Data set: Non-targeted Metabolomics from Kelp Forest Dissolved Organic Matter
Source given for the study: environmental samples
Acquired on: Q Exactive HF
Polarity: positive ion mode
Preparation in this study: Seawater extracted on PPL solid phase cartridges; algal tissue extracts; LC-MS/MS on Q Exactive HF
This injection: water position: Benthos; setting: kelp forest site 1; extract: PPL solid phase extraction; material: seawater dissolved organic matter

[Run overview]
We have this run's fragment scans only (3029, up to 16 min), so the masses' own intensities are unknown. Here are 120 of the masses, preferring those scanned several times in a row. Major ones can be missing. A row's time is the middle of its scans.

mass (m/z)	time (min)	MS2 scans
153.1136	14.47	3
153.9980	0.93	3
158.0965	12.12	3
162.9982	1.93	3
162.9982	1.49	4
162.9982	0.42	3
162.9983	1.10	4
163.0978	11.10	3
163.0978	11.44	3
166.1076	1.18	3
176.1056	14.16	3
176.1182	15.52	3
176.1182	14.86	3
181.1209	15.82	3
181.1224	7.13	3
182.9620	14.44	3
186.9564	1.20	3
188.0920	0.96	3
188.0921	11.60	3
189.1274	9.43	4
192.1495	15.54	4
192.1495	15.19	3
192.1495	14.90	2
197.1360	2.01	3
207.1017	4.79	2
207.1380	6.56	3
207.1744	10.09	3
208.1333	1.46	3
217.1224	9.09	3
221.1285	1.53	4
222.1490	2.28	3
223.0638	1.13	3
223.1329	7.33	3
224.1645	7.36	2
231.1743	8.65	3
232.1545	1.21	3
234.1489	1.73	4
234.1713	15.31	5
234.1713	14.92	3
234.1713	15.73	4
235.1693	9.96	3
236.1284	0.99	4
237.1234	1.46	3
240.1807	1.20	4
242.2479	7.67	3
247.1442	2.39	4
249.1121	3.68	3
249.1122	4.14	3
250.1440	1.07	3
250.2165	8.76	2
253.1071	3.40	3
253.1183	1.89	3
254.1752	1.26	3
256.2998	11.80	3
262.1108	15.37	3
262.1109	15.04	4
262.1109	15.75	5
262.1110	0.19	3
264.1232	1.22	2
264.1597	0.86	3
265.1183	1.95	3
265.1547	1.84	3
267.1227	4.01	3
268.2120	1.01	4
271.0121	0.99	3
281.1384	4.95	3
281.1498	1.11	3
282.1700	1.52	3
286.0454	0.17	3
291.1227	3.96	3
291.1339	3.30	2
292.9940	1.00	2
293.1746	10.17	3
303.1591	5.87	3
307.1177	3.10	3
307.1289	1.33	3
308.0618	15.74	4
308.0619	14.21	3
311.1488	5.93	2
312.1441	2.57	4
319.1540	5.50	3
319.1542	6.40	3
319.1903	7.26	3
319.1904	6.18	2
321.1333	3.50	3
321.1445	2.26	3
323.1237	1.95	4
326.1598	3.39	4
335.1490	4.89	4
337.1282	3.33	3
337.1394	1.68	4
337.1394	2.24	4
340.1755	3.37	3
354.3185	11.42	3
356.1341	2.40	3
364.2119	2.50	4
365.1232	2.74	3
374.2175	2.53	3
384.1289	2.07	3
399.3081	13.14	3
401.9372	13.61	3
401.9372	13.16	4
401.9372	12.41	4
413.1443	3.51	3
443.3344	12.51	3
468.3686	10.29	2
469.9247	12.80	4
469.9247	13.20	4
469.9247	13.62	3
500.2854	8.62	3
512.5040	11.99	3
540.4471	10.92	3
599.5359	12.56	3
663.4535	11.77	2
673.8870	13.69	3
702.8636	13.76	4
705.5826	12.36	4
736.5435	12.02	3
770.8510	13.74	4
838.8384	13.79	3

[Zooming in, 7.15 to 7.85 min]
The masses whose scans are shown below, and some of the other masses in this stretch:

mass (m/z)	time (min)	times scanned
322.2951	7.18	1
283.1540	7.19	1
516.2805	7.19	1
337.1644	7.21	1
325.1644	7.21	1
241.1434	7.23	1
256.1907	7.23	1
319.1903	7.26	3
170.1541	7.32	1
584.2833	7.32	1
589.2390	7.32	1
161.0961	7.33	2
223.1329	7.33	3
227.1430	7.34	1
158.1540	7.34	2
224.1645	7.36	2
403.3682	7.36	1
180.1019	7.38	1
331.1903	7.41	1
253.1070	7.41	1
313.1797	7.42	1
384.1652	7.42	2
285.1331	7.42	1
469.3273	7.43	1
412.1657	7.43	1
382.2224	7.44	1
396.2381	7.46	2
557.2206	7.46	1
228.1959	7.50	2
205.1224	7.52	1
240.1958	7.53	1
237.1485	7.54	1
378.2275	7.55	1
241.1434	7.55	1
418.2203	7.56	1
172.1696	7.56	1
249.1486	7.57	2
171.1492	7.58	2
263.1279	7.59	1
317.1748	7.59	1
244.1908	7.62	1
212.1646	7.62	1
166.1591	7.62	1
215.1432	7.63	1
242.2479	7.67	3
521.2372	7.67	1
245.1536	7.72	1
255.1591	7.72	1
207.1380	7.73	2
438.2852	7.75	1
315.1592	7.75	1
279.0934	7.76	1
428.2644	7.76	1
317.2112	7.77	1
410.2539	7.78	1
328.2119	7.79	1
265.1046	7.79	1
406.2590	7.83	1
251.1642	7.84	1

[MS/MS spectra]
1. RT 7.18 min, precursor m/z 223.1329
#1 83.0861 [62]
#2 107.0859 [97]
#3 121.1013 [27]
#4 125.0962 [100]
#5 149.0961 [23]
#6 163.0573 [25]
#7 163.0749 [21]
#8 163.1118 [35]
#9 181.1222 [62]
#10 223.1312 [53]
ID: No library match. No formula scored well. Losses from the precursor: C2H2O to 181.1222, C2H4O2 to 163.1118. Small ions: 163.1118 C11H15O+, 149.0961 C10H13O+, 125.0962 C8H13O+, 121.1013 C9H13+, 107.0859 C8H11+, 83.0861 C6H11+.

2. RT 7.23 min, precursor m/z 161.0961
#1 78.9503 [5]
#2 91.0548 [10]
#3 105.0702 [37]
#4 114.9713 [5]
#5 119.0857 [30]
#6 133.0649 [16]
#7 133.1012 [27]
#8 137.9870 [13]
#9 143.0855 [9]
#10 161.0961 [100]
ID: The ion is C11H13O+. (p = 0.99).
Peaks:
  161.0961: precursor
  143.0855: C11H11+ (loss of H2O)
  133.1012: C10H13+ (loss of CO)
  133.0649: C9H9O+ (loss of C2H4)
  119.0857: C9H11+ (loss of C2H2O)
  105.0702: C8H9+ (loss of C3H4O)
  91.0548: C7H7+ (loss of C4H6O)

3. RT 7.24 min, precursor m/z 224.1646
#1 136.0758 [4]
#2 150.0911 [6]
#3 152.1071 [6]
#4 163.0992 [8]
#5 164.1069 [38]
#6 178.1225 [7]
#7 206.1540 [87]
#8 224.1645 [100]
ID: The ion is C13H22NO2+. (p = 1.00).
Peaks:
  224.1645: precursor
  206.1540: C13H20NO+ (loss of H2O)
  178.1225: C11H16NO+ (loss of C2H6O)
  164.1069: C10H14NO+ (loss of C3H8O)
  152.1071: C9H14NO+ (loss of C4H8O)
  150.0911: C9H12NO+ (loss of C4H10O)
  136.0758: C8H10NO+ (loss of C5H12O)

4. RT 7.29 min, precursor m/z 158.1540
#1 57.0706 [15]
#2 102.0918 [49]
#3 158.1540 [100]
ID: Ion C9H20NO+, likely [M+H]+ of C9H19NO; structure open. (p = 0.98).
Peaks:
  158.1540: precursor
  102.0918: C5H12NO+ (loss of C4H8)
  57.0706: C4H9+

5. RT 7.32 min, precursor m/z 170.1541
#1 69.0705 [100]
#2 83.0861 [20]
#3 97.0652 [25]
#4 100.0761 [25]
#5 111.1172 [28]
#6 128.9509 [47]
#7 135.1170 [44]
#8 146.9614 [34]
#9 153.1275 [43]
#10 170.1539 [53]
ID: Ion C10H20NO+, likely [M+H]+ of C10H19NO; structure open. (p = 0.74).
Peaks:
  170.1539: precursor
  153.1275: C10H17O+ (loss of NH3)
  135.1170: C10H15+ (loss of H2O + NH3)
  111.1172: C8H15+ (loss of C2H5NO)
  100.0761: C5H10NO+ (loss of C5H10)
  97.0652: C6H9O+ (loss of C4H11N)
  83.0861: C6H11+ (loss of C4H9NO)
  69.0705: C5H9+

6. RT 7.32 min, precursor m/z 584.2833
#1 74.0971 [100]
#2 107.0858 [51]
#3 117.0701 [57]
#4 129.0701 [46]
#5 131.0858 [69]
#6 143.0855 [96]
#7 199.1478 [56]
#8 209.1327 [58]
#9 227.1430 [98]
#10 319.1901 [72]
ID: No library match. No formula scored well. Small ions: 143.0855 C11H11+, 131.0858 C10H11+, 129.0701 C10H9+, 117.0701 C9H9+, 107.0858 C8H11+, 74.0971 C4H12N+.

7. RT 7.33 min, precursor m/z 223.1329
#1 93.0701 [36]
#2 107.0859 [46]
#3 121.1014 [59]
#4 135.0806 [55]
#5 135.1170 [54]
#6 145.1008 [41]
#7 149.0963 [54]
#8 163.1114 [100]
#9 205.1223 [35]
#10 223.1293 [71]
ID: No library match. No formula scored well. Losses from the precursor: H2O to 205.1223, C2H4O2 to 163.1114. Small ions: 149.0963 C10H13O+, 135.1170 C10H15+, 135.0806 C9H11O+, 121.1014 C9H13+, 107.0859 C8H11+, 93.0701 C7H9+.

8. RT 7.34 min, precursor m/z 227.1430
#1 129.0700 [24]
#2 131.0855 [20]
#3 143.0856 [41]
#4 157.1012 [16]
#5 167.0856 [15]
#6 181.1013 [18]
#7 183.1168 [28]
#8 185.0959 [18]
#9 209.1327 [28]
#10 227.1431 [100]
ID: The ion is C16H19O+. (p = 1.00).
Peaks:
  227.1431: precursor
  209.1327: C16H17+ (loss of H2O)
  185.0959: C13H13O+ (loss of C3H6)
  183.1168: C14H15+ (loss of C2H4O)
  181.1013: C14H13+ (loss of C2H6O)
  167.0856: C13H11+ (loss of C3H8O)
  157.1012: C12H13+ (loss of C4H6O)
  143.0856: C11H11+ (loss of C5H8O)
  131.0855: C10H11+ (loss of C6H8O)
  129.0700: C10H9+ (loss of C6H10O)

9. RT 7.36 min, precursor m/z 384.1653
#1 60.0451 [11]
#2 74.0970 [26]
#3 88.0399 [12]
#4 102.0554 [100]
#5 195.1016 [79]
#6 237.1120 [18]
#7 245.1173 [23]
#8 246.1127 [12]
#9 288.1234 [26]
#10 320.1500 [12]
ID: Ion C18H26NO8+, likely [M+H]+ of C18H25NO8; structure open. (p = 0.98). Likely class: Carboxylic acids and derivatives.
Peaks:
  320.1500: C17H22NO5+ (loss of CH2O2 + H2O)
  288.1234: C16H18NO4+
  246.1127: C14H16NO3+
  245.1173: C15H17O3+
  237.1120: C13H17O4+
  195.1016: C11H15O3+
  102.0554: C4H8NO2+
  88.0399: C3H6NO2+
  74.0970: C4H12N+
  60.0451: C2H6NO+

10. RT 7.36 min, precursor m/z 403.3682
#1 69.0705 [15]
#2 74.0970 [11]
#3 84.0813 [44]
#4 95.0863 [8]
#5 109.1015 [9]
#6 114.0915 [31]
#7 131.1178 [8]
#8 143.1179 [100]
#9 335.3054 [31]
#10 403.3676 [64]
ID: Ion C26H47N2O+, likely [M+H]+ of C26H46N2O; structure open. (p = 0.85).
Peaks:
  403.3676: precursor
  143.1179: C7H15N2O+
  131.1178: C6H15N2O+
  114.0915: C6H12NO+
  109.1015: C8H13+
  95.0863: C7H11+
  84.0813: C5H10N+
  74.0970: C4H12N+
  69.0705: C5H9+

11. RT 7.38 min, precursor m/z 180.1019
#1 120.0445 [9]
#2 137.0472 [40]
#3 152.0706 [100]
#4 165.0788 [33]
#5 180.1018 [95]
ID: [M+H]+ of C10H13NO2; best candidate, uncertain: ethyl 4-(methylamino)benzoate, CCOC(=O)c1ccc(NC)cc1. (p = 0.54). Likely class: Benzene and substituted derivatives.
Ranked candidates for C10H13NO2 [M+H]+:
  ethyl 4-(methylamino)benzoate, CCOC(=O)c1ccc(NC)cc1 54%
  none of these 46%
Peaks:
  180.1018: precursor
  165.0788: C9H11NO2+•
  152.0706: C8H10NO2+ (loss of C2H4)
  137.0472: C7H7NO2+•
  120.0445: C7H6NO+ (loss of C3H8O)

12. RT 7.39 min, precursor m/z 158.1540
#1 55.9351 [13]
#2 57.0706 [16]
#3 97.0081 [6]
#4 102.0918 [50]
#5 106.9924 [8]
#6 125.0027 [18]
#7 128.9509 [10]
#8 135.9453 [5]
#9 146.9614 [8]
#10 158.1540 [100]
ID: Ion C9H20NO+, likely [M+H]+ of C9H19NO; structure open.

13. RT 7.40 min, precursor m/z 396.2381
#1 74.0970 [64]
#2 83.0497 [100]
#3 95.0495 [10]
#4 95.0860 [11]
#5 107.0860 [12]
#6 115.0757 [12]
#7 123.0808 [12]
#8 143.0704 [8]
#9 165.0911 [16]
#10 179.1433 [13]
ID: Ion formula probably C21H34NO6+. (p = 0.75).
Peaks:
  179.1433: C12H19O+
  165.0911: C10H13O2+
  143.0704: C7H11O3+
  123.0808: C8H11O+
  115.0757: C6H11O2+
  107.0860: C8H11+
  95.0860: C7H11+
  95.0495: C6H7O+
  83.0497: C5H7O+
  74.0970: C4H12N+

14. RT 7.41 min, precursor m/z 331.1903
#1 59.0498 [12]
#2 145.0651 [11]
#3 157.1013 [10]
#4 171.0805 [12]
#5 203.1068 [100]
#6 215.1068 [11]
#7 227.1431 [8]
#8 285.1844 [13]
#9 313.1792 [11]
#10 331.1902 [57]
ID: [M+H]+ of C20H26O4; a weak lead is 15-Hydroxy-7-oxodehydroabietic acid, CC(C)(O)c1ccc2c(c1)C(=O)CC1C(C)(C(=O)O)CCCC21C or something close to it. This scan alone may not settle the call. (p = 0.68).
Ranked candidates for C20H26O4 [M+H]+:
  15-Hydroxy-7-oxodehydroabietic acid, CC(C)(O)c1ccc2c(c1)C(=O)CC1C(C)(C(=O)O)CCCC21C 45%
  CC(C)c1ccc2c(c1)C(=O)CC1C2(C)CCC(O)C1(C)C(=O)O 3%
  none of these 52%
Peaks:
  331.1902: precursor
  227.1431: C16H19O+
  215.1068: C14H15O2+
  203.1068: C13H15O2+
  171.0805: C12H11O+
  157.1013: C12H13+
  145.0651: C10H9O+
  59.0498: C3H7O+

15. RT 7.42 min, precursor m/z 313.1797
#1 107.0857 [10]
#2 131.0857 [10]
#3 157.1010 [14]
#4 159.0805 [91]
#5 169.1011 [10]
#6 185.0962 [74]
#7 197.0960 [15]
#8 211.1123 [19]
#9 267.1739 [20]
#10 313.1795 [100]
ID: Ion C20H25O3+, likely [M+H]+ of C20H24O3; structure open. (p = 0.78). Likely class: Prenol lipids.
Ranked candidates:
  C=C(C)c1ccc2c(c1)C(=O)CC1C(C)(C(=O)O)CCCC21C as [M+H]+ (in silico) 9%
  15-Hydroxy-7-oxodehydroabietic acid, CC(C)(O)c1ccc2c(c1)C(=O)CC1C(C)(C(=O)O)CCCC21C as [M+H-H2O]+ 8%
  none of these 83%
Peaks:
  313.1795: precursor
  211.1123: C15H15O+
  197.0960: C14H13O+
  185.0962: C13H13O+
  169.1011: C13H13+
  159.0805: C11H11O+
  157.1010: C12H13+
  131.0857: C10H11+
  107.0857: C8H11+

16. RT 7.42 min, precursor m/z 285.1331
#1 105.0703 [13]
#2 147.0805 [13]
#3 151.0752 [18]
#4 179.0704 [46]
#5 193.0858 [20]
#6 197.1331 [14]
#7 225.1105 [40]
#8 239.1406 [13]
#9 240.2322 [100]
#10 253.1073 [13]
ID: Ion C14H21O6+, likely [M+H]+ of C14H20O6; structure open.

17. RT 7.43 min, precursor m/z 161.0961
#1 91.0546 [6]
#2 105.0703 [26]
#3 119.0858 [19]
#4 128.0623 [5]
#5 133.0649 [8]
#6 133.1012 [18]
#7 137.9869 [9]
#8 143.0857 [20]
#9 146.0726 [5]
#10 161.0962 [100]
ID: The ion is C11H13O+. (p = 1.00).
Peaks:
  161.0962: precursor
  146.0726: C10H10O+•
  143.0857: C11H11+ (loss of H2O)
  133.1012: C10H13+ (loss of CO)
  133.0649: C9H9O+ (loss of C2H4)
  128.0623: C10H8+•
  119.0858: C9H11+ (loss of C2H2O)
  105.0703: C8H9+ (loss of C3H4O)
  91.0546: C7H7+ (loss of C4H6O)

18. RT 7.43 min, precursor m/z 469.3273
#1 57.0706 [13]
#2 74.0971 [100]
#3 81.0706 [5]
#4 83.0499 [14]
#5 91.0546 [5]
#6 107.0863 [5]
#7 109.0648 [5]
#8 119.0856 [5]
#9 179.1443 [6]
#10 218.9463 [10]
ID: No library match. Tentative formulas, best first: C25H45N2O6+ 0.24. Small ions: 119.0856 C9H11+, 74.0971 C4H12N+.

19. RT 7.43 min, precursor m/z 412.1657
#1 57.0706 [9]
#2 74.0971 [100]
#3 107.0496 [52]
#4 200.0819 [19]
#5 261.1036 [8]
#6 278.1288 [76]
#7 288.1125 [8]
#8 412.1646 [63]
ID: The ion is C25H22N3O3+. (p = 1.00). Likely class: Benzene and substituted derivatives.
Peaks:
  412.1646: precursor
  278.1288: C17H16N3O+
  261.1036: C17H13N2O+
  200.0819: C11H10N3O+
  107.0496: C7H7O+
  57.0706: C4H9+

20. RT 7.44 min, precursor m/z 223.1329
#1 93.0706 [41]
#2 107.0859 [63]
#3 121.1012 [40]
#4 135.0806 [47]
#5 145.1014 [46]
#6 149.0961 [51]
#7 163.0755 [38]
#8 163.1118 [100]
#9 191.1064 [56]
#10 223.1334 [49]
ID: The ion is C13H19O3+. (p = 1.00).
Peaks:
  223.1334: precursor
  191.1064: C12H15O2+ (loss of CH4O)
  163.1118: C11H15O+ (loss of C2H4O2)
  163.0755: C10H11O2+ (loss of C3H8O)
  149.0961: C10H13O+ (loss of C3H6O2)
  145.1014: C11H13+ (loss of C2H6O3)
  135.0806: C9H11O+ (loss of C4H8O2)
  121.1012: C9H13+
  107.0859: C8H11+
  93.0706: C7H9+

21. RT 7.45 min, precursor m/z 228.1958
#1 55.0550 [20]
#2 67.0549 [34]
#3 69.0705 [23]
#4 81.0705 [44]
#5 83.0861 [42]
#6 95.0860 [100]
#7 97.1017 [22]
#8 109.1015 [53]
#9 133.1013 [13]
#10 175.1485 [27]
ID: The ion is C13H26NO2+. (p = 1.00). Likely class: Fatty Acyls.
Peaks:
  175.1485: C13H19+ (loss of 2 H2O + NH3)
  133.1013: C10H13+
  109.1015: C8H13+
  97.1017: C7H13+
  95.0860: C7H11+
  83.0861: C6H11+
  81.0705: C6H9+
  69.0705: C5H9+
  67.0549: C5H7+
  55.0550: C4H7+

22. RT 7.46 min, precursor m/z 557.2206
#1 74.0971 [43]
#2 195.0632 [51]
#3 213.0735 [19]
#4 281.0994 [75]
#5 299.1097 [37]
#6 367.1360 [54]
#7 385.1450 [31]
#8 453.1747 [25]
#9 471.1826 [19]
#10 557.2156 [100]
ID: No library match. No formula scored well.

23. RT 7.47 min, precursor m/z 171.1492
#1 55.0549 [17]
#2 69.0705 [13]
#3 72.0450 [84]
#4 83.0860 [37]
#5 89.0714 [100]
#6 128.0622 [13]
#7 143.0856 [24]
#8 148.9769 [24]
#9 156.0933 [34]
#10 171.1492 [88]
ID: [M+H]+ of C9H18N2O; best candidate, uncertain: 3-Cyclohexyl-1,1-dimethylurea, CN(C)C(=O)NC1CCCCC1. (p = 0.54).
Ranked candidates for C9H18N2O [M+H]+:
  3-Cyclohexyl-1,1-dimethylurea, CN(C)C(=O)NC1CCCCC1 54%
  none of these 46%
Peaks:
  171.1492: precursor
  89.0714: C3H9N2O+ (loss of C6H10)
  83.0860: C6H11+ (loss of C3H8N2O)
  72.0450: C3H6NO+ (loss of C6H13N)
  69.0705: C5H9+
  55.0549: C4H7+

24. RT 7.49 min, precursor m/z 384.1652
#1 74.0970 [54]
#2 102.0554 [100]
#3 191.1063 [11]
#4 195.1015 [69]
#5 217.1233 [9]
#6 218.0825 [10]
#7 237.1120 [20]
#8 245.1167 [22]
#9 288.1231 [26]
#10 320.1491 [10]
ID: Ion C18H26NO8+, likely [M+H]+ of C18H25NO8; structure open. (p = 0.98). Likely class: Carboxylic acids and derivatives.
Peaks:
  320.1491: C17H22NO5+ (loss of CH2O2 + H2O)
  288.1231: C16H18NO4+
  237.1120: C13H17O4+
  218.0825: C12H12NO3+
  217.1233: C14H17O2+
  195.1015: C11H15O3+
  191.1063: C12H15O2+
  102.0554: C4H8NO2+
  74.0970: C4H12N+

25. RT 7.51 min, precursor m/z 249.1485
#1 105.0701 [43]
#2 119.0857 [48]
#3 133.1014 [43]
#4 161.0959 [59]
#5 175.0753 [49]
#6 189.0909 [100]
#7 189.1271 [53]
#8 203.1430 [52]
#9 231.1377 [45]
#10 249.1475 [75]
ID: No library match. No formula scored well. Losses from the precursor: H2O to 231.1377, CH2O2 to 203.1430, C2H4O2 to 189.1271. Small ions: 133.1014 C10H13+, 119.0857 C9H11+, 105.0701 C8H9+.

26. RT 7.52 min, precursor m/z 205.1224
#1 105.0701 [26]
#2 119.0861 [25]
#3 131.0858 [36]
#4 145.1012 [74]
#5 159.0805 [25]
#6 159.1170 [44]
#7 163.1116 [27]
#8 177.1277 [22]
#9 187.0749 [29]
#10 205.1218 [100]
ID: The ion is C13H17O2+. (p = 1.00).
Peaks:
  205.1218: precursor
  177.1277: C12H17O+ (loss of CO)
  163.1116: C11H15O+ (loss of C2H2O)
  159.1170: C12H15+ (loss of CH2O2)
  159.0805: C11H11O+ (loss of C2H6O)
  145.1012: C11H13+ (loss of C2H4O2)
  131.0858: C10H11+ (loss of C3H6O2)
  119.0861: C9H11+ (loss of C4H6O2)
  105.0701: C8H9+

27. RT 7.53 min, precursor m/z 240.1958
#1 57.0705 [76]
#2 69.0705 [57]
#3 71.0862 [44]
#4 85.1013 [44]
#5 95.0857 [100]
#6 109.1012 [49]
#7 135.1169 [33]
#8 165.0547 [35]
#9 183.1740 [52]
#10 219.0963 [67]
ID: [M+H-H2O]+ of C14H27NO3; a weak lead is N-Lauroylglycine, CCCCCCCCCCCC(=O)NCC(=O)O or something close to it. (p = 0.61). Likely class: Carboxylic acids and derivatives.
Peaks:
  183.1740: C12H23O+ (loss of C2H3NO)
  135.1169: C10H15+
  109.1012: C8H13+
  95.0857: C7H11+
  85.1013: C6H13+
  71.0862: C5H11+
  69.0705: C5H9+
  57.0705: C4H9+

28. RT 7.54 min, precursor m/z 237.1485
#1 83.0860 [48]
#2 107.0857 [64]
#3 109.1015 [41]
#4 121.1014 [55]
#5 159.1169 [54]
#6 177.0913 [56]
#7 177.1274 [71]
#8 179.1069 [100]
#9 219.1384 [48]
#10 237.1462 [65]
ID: Level 3: related to the [M+H-H2O]+ ion of Walleminone, C=C1CC(O)C(O)C(C)C(=O)CC2C1CC2(C)C, with +O -CH2 (+1.9793 Da). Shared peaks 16, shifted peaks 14. Ion formula C14H21O3+. The link is tentative.
Peaks:
  219.1384: C14H19O2+ (loss of H2O)
  179.1069: C11H15O2+ (loss of C3H6O)
  177.1274: C12H17O+ (loss of C2H4O2)
  177.0913: C11H13O2+ (loss of C3H8O)
  159.1169: C12H15+ (loss of C2H6O3)
  121.1014: C9H13+
  109.1015: C8H13+
  107.0857: C8H11+
  83.0860: C6H11+

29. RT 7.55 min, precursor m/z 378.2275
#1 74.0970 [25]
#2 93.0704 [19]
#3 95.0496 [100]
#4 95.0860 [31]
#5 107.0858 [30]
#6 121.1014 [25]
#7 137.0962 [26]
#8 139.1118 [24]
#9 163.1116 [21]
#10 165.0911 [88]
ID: The ion is C21H32NO5+. (p = 0.97).
Peaks:
  165.0911: C10H13O2+
  163.1116: C11H15O+
  139.1118: C9H15O+
  137.0962: C9H13O+
  121.1014: C9H13+
  107.0858: C8H11+
  95.0860: C7H11+
  95.0496: C6H7O+
  93.0704: C7H9+
  74.0970: C4H12N+

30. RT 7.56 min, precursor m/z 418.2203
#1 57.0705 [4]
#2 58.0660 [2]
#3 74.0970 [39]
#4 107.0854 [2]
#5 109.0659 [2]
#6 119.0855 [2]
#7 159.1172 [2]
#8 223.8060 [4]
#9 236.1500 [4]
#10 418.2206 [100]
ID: Ion formula probably C21H33NNaO6+. This ion alone may not settle the call. (p = 0.73).
Peaks:
  418.2206: precursor
  236.1500: C10H22NO5+
  159.1172: C12H15+
  119.0855: C9H11+
  109.0659: C7H9O+
  107.0854: C8H11+
  74.0970: C4H12N+
  58.0660: C3H8N+
  57.0705: C4H9+

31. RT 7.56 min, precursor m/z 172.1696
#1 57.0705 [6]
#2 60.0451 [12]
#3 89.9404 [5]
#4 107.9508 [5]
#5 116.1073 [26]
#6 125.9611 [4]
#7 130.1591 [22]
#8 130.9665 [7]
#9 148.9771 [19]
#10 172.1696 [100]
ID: [M+H]+ of C10H21NO; best candidate, uncertain: N,N-Dibutylacetamide, CCCCN(CCCC)C(C)=O. (p = 0.67). Likely class: Carboxylic acids and derivatives.
Ranked candidates for C10H21NO [M+H]+:
  N,N-Dibutylacetamide, CCCCN(CCCC)C(C)=O 67%
  none of these 33%
Peaks:
  172.1696: precursor
  130.1591: C8H20N+ (loss of C2H2O)
  116.1073: C6H14NO+ (loss of C4H8)
  60.0451: C2H6NO+
  57.0705: C4H9+

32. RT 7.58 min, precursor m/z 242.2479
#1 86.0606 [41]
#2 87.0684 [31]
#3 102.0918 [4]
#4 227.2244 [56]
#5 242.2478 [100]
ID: The ion is C15H32NO+. (p = 0.97).
Peaks:
  242.2478: precursor
  102.0918: C5H12NO+
  86.0606: C4H8NO+

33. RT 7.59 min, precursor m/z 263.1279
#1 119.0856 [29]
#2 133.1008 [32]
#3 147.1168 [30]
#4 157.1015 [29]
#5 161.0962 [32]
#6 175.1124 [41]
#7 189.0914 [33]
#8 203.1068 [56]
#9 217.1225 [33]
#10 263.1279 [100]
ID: The ion is C15H19O4+. (p = 1.00).
Peaks:
  263.1279: precursor
  217.1225: C14H17O2+ (loss of CH2O2)
  203.1068: C13H15O2+ (loss of C2H4O2)
  189.0914: C12H13O2+ (loss of C3H6O2)
  175.1124: C12H15O+ (loss of C3H4O3)
  161.0962: C11H13O+
  157.1015: C12H13+
  147.1168: C11H15+
  133.1008: C10H13+
  119.0856: C9H11+

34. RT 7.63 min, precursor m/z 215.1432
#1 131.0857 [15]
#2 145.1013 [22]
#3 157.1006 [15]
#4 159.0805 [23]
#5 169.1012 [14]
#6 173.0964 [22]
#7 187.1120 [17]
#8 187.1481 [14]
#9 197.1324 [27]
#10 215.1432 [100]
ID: The ion is C15H19O+. (p = 1.00). Likely class: Prenol lipids.
Peaks:
  215.1432: precursor
  197.1324: C15H17+ (loss of H2O)
  187.1481: C14H19+ (loss of CO)
  187.1120: C13H15O+ (loss of C2H4)
  173.0964: C12H13O+ (loss of C3H6)
  169.1012: C13H13+ (loss of C2H6O)
  159.0805: C11H11O+ (loss of C4H8)
  157.1006: C12H13+ (loss of C3H6O)
  145.1013: C11H13+ (loss of C4H6O)
  131.0857: C10H11+ (loss of C5H8O)

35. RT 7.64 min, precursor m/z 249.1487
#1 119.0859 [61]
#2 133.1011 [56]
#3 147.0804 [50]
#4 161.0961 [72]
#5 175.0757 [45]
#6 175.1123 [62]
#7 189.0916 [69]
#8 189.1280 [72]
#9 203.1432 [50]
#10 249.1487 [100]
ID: Ion C15H21O3+, likely [M+H]+ of C15H20O3; structure open. (p = 0.84).
Peaks:
  249.1487: precursor
  203.1432: C14H19O+ (loss of CH2O2)
  189.1280: C13H17O+ (loss of C2H4O2)
  189.0916: C12H13O2+ (loss of C3H8O)
  175.1123: C12H15O+ (loss of C3H6O2)
  175.0757: C11H11O2+ (loss of C4H10O)
  161.0961: C11H13O+ (loss of C4H8O2)
  147.0804: C10H11O+
  133.1011: C10H13+
  119.0859: C9H11+

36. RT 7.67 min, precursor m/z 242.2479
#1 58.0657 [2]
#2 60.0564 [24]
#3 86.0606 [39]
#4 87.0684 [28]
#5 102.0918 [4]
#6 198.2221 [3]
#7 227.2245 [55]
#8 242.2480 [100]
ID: The ion is C15H32NO+. (p = 0.97).
Peaks:
  242.2480: precursor
  198.2221: C13H28N+ (loss of C2H4O)
  102.0918: C5H12NO+
  86.0606: C4H8NO+
  58.0657: C3H8N+

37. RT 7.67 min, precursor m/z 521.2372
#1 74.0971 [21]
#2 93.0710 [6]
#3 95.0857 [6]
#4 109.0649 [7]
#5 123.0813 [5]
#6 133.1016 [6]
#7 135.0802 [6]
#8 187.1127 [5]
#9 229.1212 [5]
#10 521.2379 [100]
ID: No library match. No formula scored well. Small ions: 133.1016 C10H13+, 109.0649 C7H9O+, 95.0857 C7H11+.

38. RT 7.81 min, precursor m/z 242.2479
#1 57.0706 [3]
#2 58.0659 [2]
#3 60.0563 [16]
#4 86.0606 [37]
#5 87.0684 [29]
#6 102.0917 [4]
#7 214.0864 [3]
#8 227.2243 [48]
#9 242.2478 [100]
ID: The ion is C15H32NO+. (p = 0.97).
Peaks:
  242.2478: precursor
  102.0917: C5H12NO+
  86.0606: C4H8NO+
  58.0659: C3H8N+
  57.0706: C4H9+

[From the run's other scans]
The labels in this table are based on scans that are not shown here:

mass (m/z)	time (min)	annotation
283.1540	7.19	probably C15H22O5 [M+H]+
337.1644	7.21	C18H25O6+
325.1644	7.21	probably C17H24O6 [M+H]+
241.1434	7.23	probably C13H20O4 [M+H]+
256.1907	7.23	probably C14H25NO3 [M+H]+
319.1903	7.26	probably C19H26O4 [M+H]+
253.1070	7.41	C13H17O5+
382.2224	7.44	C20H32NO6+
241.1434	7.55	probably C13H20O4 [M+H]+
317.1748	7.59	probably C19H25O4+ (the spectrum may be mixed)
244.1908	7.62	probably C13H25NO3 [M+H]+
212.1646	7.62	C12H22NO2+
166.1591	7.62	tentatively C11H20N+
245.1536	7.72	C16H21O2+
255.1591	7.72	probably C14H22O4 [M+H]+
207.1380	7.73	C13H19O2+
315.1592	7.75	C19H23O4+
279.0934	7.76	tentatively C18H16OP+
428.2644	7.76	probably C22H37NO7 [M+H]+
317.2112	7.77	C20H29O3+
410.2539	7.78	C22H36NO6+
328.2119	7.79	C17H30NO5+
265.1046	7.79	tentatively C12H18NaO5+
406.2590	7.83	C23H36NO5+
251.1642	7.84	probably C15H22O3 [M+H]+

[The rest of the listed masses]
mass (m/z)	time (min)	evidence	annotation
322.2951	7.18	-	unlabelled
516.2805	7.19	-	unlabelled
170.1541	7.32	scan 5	probably C10H19NO [M+H]+
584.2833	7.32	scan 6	unlabelled
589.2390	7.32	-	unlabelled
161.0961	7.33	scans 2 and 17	C11H13O+
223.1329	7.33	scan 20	C13H19O3+
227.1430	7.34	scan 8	C16H19O+
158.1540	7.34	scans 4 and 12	probably C9H19NO [M+H]+
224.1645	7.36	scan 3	C13H22NO2+
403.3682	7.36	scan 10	probably C26H46N2O [M+H]+
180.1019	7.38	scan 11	tentatively ethyl 4-(methylamino)benzoate, C10H13NO2 [M+H]+
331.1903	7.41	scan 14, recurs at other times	tentatively 15-Hydroxy-7-oxodehydroabietic acid or an isomer, C20H26O4 [M+H]+ (perhaps background, or a peak's tail)
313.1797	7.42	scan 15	probably C20H24O3 [M+H]+
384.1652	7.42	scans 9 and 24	probably C18H25NO8 [M+H]+
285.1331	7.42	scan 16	probably C14H20O6 [M+H]+
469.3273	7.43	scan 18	unlabelled
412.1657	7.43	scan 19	C25H22N3O3+
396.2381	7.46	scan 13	tentatively C21H34NO6+
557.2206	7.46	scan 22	unlabelled
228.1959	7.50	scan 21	C13H26NO2+
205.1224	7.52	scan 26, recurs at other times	C13H17O2+ (perhaps background, or a peak's tail)
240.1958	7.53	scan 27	tentatively N-Lauroylglycine or an isomer, C14H27NO3 [M+H-H2O]+
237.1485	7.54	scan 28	C14H21O3+
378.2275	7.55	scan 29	C21H32NO5+
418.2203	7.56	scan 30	tentatively C21H33NNaO6+
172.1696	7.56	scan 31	tentatively N,N-Dibutylacetamide, C10H21NO [M+H]+, usually a lab contaminant
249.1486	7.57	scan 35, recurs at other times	probably C15H20O3 [M+H]+ (perhaps background, or a peak's tail)
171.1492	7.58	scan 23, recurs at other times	tentatively 3-Cyclohexyl-1,1-dimethylurea, C9H18N2O [M+H]+ (perhaps background, or a peak's tail)
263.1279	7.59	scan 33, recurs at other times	C15H19O4+ (perhaps background, or a peak's tail)
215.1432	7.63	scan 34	C15H19O+
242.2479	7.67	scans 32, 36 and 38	C15H32NO+
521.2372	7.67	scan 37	unlabelled
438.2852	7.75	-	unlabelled